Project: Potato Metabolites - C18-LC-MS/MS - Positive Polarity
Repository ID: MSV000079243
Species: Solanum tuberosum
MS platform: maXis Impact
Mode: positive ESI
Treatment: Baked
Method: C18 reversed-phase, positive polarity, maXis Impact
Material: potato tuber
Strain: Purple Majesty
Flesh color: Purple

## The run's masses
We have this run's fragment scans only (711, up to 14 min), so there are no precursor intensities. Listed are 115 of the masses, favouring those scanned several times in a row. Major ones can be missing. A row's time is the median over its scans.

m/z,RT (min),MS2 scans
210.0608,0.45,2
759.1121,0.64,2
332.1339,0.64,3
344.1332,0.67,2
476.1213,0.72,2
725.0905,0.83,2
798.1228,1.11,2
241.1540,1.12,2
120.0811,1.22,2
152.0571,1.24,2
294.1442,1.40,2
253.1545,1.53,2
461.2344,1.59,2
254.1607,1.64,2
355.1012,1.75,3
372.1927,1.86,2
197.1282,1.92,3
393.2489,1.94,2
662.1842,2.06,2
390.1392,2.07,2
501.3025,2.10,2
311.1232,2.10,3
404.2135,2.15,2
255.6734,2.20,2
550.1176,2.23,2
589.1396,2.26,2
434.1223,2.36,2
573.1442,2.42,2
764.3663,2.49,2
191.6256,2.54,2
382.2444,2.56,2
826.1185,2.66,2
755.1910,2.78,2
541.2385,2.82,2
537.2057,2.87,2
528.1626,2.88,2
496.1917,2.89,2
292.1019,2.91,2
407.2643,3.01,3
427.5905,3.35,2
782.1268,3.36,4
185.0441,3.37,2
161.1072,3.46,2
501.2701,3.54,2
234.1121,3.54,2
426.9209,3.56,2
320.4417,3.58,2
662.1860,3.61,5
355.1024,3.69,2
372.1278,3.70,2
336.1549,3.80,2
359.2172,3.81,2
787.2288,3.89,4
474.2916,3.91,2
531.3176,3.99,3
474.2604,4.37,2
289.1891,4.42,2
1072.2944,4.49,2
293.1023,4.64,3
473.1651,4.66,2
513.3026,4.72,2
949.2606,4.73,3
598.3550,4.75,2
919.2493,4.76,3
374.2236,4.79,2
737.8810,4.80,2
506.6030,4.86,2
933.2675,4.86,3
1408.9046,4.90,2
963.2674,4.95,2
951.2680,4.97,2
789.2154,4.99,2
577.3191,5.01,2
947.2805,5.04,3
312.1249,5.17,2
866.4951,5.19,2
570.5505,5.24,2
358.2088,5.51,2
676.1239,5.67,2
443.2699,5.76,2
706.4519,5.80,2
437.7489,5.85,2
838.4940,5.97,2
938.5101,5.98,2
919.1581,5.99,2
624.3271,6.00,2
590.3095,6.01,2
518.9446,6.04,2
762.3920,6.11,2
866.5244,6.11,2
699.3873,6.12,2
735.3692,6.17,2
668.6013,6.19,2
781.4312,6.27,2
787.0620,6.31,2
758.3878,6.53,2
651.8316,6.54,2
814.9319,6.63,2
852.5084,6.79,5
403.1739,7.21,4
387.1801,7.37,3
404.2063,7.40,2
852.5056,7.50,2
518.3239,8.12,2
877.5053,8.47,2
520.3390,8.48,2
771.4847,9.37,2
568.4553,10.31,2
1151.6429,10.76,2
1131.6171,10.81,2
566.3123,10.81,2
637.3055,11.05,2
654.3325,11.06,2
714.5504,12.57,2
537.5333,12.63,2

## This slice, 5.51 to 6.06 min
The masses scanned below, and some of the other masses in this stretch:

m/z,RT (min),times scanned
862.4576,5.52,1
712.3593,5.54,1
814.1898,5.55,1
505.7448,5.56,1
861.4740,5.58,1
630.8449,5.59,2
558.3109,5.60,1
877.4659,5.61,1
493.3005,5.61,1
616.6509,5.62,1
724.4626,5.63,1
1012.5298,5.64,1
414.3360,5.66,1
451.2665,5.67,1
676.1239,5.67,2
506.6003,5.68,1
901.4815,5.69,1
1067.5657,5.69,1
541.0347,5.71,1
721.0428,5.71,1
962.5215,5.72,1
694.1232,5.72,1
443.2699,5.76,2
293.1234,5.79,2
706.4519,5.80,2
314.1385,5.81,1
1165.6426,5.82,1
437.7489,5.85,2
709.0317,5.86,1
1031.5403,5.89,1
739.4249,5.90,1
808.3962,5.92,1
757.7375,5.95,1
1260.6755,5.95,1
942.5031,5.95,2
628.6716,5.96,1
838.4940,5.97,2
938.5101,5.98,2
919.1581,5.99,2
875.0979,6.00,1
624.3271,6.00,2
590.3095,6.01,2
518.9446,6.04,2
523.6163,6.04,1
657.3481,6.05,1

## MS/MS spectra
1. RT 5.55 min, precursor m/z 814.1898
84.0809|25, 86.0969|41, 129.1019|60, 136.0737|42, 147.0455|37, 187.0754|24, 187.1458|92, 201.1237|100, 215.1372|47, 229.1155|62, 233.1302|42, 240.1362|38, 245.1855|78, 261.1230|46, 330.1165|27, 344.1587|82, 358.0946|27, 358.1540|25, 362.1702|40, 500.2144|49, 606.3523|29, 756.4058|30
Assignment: Small ions: 86.0969 C5H12N+, 84.0809 C5H10N+. No confident formula. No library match.

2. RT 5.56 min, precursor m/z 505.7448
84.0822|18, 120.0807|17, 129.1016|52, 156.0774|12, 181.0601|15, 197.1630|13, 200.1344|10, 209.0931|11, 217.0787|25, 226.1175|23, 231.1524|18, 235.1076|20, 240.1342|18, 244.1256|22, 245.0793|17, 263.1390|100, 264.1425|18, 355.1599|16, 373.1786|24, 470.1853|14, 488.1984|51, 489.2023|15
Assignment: No confident formula. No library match.

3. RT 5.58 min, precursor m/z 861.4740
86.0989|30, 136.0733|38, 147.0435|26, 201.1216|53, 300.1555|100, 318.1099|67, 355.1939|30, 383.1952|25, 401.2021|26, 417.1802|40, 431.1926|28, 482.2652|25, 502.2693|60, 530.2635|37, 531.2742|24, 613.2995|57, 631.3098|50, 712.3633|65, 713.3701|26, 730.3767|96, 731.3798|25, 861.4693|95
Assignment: C38H69N8O12S+; most likely C38H68N8O12S as [M+H]+. No structure assigned. Class: Carboxylic acids and derivatives.
Peaks:
  147.0435: C9H7O2+
  730.3767: C32H56N7O10S+
  861.4693: C38H69N8O12S+ (precursor)

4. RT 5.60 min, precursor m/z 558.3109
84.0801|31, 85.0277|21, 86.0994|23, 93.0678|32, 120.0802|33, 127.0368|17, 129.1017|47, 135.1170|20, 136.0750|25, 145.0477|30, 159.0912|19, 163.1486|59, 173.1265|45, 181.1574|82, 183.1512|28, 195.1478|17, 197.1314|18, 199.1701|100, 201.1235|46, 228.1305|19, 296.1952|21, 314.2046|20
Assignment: Ion formula C24H48NO13+; adduct and structure open. This scan alone may not settle the call.

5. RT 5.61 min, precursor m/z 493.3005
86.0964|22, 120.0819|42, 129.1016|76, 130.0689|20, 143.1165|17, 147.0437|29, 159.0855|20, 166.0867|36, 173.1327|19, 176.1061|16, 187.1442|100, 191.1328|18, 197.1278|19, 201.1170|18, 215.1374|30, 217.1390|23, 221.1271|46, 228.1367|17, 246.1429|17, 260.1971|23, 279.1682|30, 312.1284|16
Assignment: Small ions: 173.1327 C13H17+, 86.0964 C5H12N+. No confident formula. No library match.

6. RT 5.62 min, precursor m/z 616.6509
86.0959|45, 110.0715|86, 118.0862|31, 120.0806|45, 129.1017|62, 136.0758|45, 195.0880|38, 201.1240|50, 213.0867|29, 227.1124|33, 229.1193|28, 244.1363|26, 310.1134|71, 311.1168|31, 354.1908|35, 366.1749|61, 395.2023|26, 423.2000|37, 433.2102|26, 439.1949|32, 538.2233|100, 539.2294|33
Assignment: Small ions: 118.0862 C5H12NO2+, 86.0959 C5H12N+. No confident formula. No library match.

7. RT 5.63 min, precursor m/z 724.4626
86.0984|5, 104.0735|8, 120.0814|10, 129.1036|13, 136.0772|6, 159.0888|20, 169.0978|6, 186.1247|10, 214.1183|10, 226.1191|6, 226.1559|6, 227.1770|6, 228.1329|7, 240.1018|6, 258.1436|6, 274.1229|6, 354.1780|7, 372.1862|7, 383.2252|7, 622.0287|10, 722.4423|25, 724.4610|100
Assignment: No confident formula. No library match.

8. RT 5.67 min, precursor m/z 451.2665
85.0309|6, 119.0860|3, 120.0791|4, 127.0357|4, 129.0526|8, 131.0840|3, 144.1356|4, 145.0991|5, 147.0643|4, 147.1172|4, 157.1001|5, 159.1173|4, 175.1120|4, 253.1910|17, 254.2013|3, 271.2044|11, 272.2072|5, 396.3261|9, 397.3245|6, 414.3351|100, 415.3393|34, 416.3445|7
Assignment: Best ion formula, uncertain: C21H35N6O5+. The call may need more than this one scan. Some main peaks are unassigned, so the spectrum may be mixed.

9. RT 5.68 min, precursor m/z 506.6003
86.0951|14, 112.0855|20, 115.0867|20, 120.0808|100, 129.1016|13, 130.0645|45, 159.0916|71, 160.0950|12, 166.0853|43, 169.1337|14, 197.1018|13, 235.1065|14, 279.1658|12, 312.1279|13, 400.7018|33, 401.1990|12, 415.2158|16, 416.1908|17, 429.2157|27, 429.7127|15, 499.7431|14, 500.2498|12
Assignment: Small ions: 159.0916 C10H11N2+, 130.0645 C9H8N+, 115.0867 C5H11N2O+. No confident formula. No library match.

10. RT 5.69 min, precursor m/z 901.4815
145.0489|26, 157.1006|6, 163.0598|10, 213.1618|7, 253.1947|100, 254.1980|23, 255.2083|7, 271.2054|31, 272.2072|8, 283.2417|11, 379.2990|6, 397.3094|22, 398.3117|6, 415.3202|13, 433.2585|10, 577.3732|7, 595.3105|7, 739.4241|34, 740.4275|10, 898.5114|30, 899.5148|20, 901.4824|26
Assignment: [M+H-H2O]+ of C45H74O19; a weak lead is CC(CCC1(O)OC2CC3C4CC=C5CC(OC6OC(CO)C(OC7OC(CO)C(O)C(O)C7O)C(O)C6O)CCC5(C)C4CCC3(C)C2C1C)COC1OC(CO)C(O)C(O)C1O or something close to it. Class: Steroids and steroid derivatives.
Peaks:
  145.0489: C6H9O4+
  157.1006: C12H13+
  163.0598: C6H11O5+
  253.1947: C19H25+
  271.2054: C19H27O+
  283.2417: C21H31+
  379.2990: C27H39O+
  397.3094: C27H41O2+
  415.3202: C27H43O3+
  433.2585: C25H37O6+
  577.3732: C33H53O8+
  595.3105: C31H47O11+
  739.4241: C39H63O13+
  901.4824: C45H73O18+ (precursor)
Chance of each structure for C45H74O19 [M+H-H2O]+:
  CC(CCC1(O)OC2CC3C4CC=C5CC(OC6OC(CO)C(O)C(O)C6OC6OC(CO)C(O)C(O)C6O)CCC5(C)C4CCC3(C)C2C1C)COC1OC(CO)C(O)C(O)C1O: 0.04
  Melongoside O, CC(CCC1(O)OC2CC3C4CC=C5CC(OC6OC(CO)C(O)C(OC7OC(CO)C(O)C(O)C7O)C6O)CCC5(C)C4CCC3(C)C2C1C)COC1OC(CO)C(O)C(O)C1O: 0.04
  CC(CCC1(O)OC2CC3C4CC=C5CC(OC6OC(CO)C(OC7OC(CO)C(O)C(O)C7O)C(O)C6O)CCC5(C)C4CCC3(C)C2C1C)COC1OC(CO)C(O)C(O)C1O: 0.04
  other: 0.88

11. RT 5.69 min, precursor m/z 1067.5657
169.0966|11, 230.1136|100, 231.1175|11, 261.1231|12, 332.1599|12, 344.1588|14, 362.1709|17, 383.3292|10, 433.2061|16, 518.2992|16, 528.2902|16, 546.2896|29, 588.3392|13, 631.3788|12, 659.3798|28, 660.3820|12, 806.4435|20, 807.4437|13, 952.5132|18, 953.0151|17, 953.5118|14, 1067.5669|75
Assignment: C51H87O23+; most likely C51H86O23 as [M+H]+. No structure assigned. This scan alone may not settle the call.
Peaks:
  332.1599: C19H24O5+•
  362.1709: C20H26O6+•
  383.3292: C27H43O+
  433.2061: C20H33O10+
  1067.5669: C51H87O23+ (precursor)

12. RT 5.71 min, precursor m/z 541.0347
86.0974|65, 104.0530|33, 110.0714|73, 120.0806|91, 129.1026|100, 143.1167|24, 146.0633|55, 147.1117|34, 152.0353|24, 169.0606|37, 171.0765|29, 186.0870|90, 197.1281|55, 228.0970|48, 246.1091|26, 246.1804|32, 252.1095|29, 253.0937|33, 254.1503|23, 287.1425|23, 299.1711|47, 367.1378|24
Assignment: Small ions: 147.1117 C6H15N2O2+, 86.0974 C5H12N+. No confident formula. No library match.

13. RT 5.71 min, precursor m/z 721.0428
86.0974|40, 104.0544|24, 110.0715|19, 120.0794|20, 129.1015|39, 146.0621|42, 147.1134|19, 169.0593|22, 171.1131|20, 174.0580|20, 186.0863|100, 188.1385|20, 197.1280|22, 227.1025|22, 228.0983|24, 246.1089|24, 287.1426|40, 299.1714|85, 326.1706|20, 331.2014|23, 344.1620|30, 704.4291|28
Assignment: Small ions: 86.0974 C5H12N+. No confident formula. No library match.

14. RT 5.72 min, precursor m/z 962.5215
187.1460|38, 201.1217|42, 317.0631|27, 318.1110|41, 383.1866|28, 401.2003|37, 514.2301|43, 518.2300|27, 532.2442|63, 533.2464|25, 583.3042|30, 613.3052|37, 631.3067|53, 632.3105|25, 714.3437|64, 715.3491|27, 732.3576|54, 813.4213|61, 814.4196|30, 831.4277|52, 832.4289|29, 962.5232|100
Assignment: C42H76N9O14S+; most likely C42H75N9O14S as [M+H]+. No structure assigned.

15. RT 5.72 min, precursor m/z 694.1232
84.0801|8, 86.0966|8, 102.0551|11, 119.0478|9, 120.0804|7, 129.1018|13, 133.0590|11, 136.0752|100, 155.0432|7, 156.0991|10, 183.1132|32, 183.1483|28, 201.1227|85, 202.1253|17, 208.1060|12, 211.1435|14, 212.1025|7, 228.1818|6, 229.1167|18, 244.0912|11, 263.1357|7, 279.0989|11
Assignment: Small ions: 102.0551 C4H8NO2+, 86.0966 C5H12N+, 84.0801 C5H10N+. No confident formula. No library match.

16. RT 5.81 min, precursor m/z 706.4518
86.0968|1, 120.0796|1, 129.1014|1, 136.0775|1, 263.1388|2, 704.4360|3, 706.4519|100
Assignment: Best ion formula, uncertain: C39H64NO10+. This scan alone may not settle the call.

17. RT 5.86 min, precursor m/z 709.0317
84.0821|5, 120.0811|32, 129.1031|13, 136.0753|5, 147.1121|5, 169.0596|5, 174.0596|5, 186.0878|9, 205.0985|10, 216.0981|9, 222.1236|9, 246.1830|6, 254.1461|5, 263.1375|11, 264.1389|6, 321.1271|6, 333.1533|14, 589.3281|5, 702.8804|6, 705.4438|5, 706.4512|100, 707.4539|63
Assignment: Small ions: 147.1121 C6H15N2O2+. No confident formula. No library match.

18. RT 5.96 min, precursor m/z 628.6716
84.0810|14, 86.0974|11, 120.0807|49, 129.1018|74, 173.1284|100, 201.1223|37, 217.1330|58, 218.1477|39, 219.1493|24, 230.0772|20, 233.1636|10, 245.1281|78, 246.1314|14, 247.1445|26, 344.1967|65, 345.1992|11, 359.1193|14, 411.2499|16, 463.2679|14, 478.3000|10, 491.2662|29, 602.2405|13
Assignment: Small ions: 86.0974 C5H12N+, 84.0810 C5H10N+. No confident formula. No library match.

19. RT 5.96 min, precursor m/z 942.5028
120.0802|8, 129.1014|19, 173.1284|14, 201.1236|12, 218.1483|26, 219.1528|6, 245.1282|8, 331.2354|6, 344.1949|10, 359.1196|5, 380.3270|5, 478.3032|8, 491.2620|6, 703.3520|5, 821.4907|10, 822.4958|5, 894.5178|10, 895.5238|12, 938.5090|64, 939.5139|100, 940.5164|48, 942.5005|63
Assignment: Best ion formula, uncertain: C47H76NO18+. Another ion of the same compound would help confirm this. Some main peaks are unassigned, so the spectrum may be mixed.

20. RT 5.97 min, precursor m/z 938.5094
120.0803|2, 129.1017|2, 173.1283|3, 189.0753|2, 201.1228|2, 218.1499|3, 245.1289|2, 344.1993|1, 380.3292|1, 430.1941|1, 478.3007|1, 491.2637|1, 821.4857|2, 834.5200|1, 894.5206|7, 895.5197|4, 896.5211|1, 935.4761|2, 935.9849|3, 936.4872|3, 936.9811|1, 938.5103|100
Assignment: Best ion formula, uncertain: C48H76NO17+.

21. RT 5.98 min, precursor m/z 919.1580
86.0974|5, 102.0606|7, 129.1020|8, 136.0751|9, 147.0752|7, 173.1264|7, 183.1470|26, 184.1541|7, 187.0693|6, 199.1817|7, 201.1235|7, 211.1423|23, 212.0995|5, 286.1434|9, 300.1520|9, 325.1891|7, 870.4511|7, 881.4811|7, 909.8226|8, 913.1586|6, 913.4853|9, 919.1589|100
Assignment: Small ions: 147.0752 C5H11N2O3+, 86.0974 C5H12N+. No confident formula. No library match.

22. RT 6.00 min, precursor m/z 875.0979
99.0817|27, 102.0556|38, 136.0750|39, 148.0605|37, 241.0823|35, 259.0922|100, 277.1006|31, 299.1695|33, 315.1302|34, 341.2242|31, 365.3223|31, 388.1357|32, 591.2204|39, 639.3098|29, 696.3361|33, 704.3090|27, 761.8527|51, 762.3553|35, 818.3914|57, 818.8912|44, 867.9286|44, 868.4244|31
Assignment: Small ions: 102.0556 C4H8NO2+. No confident formula. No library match.

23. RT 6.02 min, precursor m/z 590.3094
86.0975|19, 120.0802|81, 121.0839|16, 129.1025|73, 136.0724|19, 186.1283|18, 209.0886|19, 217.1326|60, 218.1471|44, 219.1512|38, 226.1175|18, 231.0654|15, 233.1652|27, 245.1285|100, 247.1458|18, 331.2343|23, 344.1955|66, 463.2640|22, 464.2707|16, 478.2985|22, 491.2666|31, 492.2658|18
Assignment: Small ions: 86.0975 C5H12N+. No confident formula. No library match.

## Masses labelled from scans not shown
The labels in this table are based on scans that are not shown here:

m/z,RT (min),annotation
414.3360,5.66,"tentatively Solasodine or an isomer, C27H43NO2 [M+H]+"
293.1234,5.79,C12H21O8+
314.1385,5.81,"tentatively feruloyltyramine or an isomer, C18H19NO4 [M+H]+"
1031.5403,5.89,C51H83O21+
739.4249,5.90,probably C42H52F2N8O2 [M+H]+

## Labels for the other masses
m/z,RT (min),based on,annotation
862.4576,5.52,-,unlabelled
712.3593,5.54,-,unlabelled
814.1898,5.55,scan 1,unlabelled
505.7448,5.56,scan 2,unlabelled
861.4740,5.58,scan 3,probably C38H68N8O12S [M+H]+
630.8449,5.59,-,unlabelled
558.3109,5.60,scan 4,probably C24H48NO13+
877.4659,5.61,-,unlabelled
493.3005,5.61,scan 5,unlabelled
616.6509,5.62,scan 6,unlabelled
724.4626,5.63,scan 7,unlabelled
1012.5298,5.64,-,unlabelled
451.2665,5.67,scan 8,tentatively C21H35N6O5+ (the spectrum may be mixed)
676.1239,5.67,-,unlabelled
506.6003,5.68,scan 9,unlabelled
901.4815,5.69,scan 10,"tentatively CC(CCC1(O)OC2CC3C4CC=C5CC(OC6OC(CO)C(OC7OC(CO)C(O)C(O)C7O)C(O)C6O)CCC5(C)C4CCC3(C)C2C1C)COC1OC(CO)C(O)C(O)C1O or an isomer, C45H74O19 [M+H-H2O]+"
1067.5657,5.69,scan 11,probably C51H86O23 [M+H]+
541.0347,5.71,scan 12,unlabelled
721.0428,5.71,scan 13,unlabelled
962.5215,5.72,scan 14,probably C42H75N9O14S [M+H]+
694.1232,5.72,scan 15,unlabelled
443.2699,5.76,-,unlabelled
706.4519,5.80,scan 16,tentatively C39H64NO10+
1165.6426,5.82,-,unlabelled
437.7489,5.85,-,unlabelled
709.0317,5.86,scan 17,unlabelled
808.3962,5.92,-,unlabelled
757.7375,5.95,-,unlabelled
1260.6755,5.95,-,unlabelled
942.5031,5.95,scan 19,tentatively C47H76NO18+ (the spectrum may be mixed)
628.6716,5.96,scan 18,unlabelled
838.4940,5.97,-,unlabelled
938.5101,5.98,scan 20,tentatively C48H76NO17+
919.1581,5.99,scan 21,unlabelled
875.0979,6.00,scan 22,unlabelled
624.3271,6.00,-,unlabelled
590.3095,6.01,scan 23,unlabelled
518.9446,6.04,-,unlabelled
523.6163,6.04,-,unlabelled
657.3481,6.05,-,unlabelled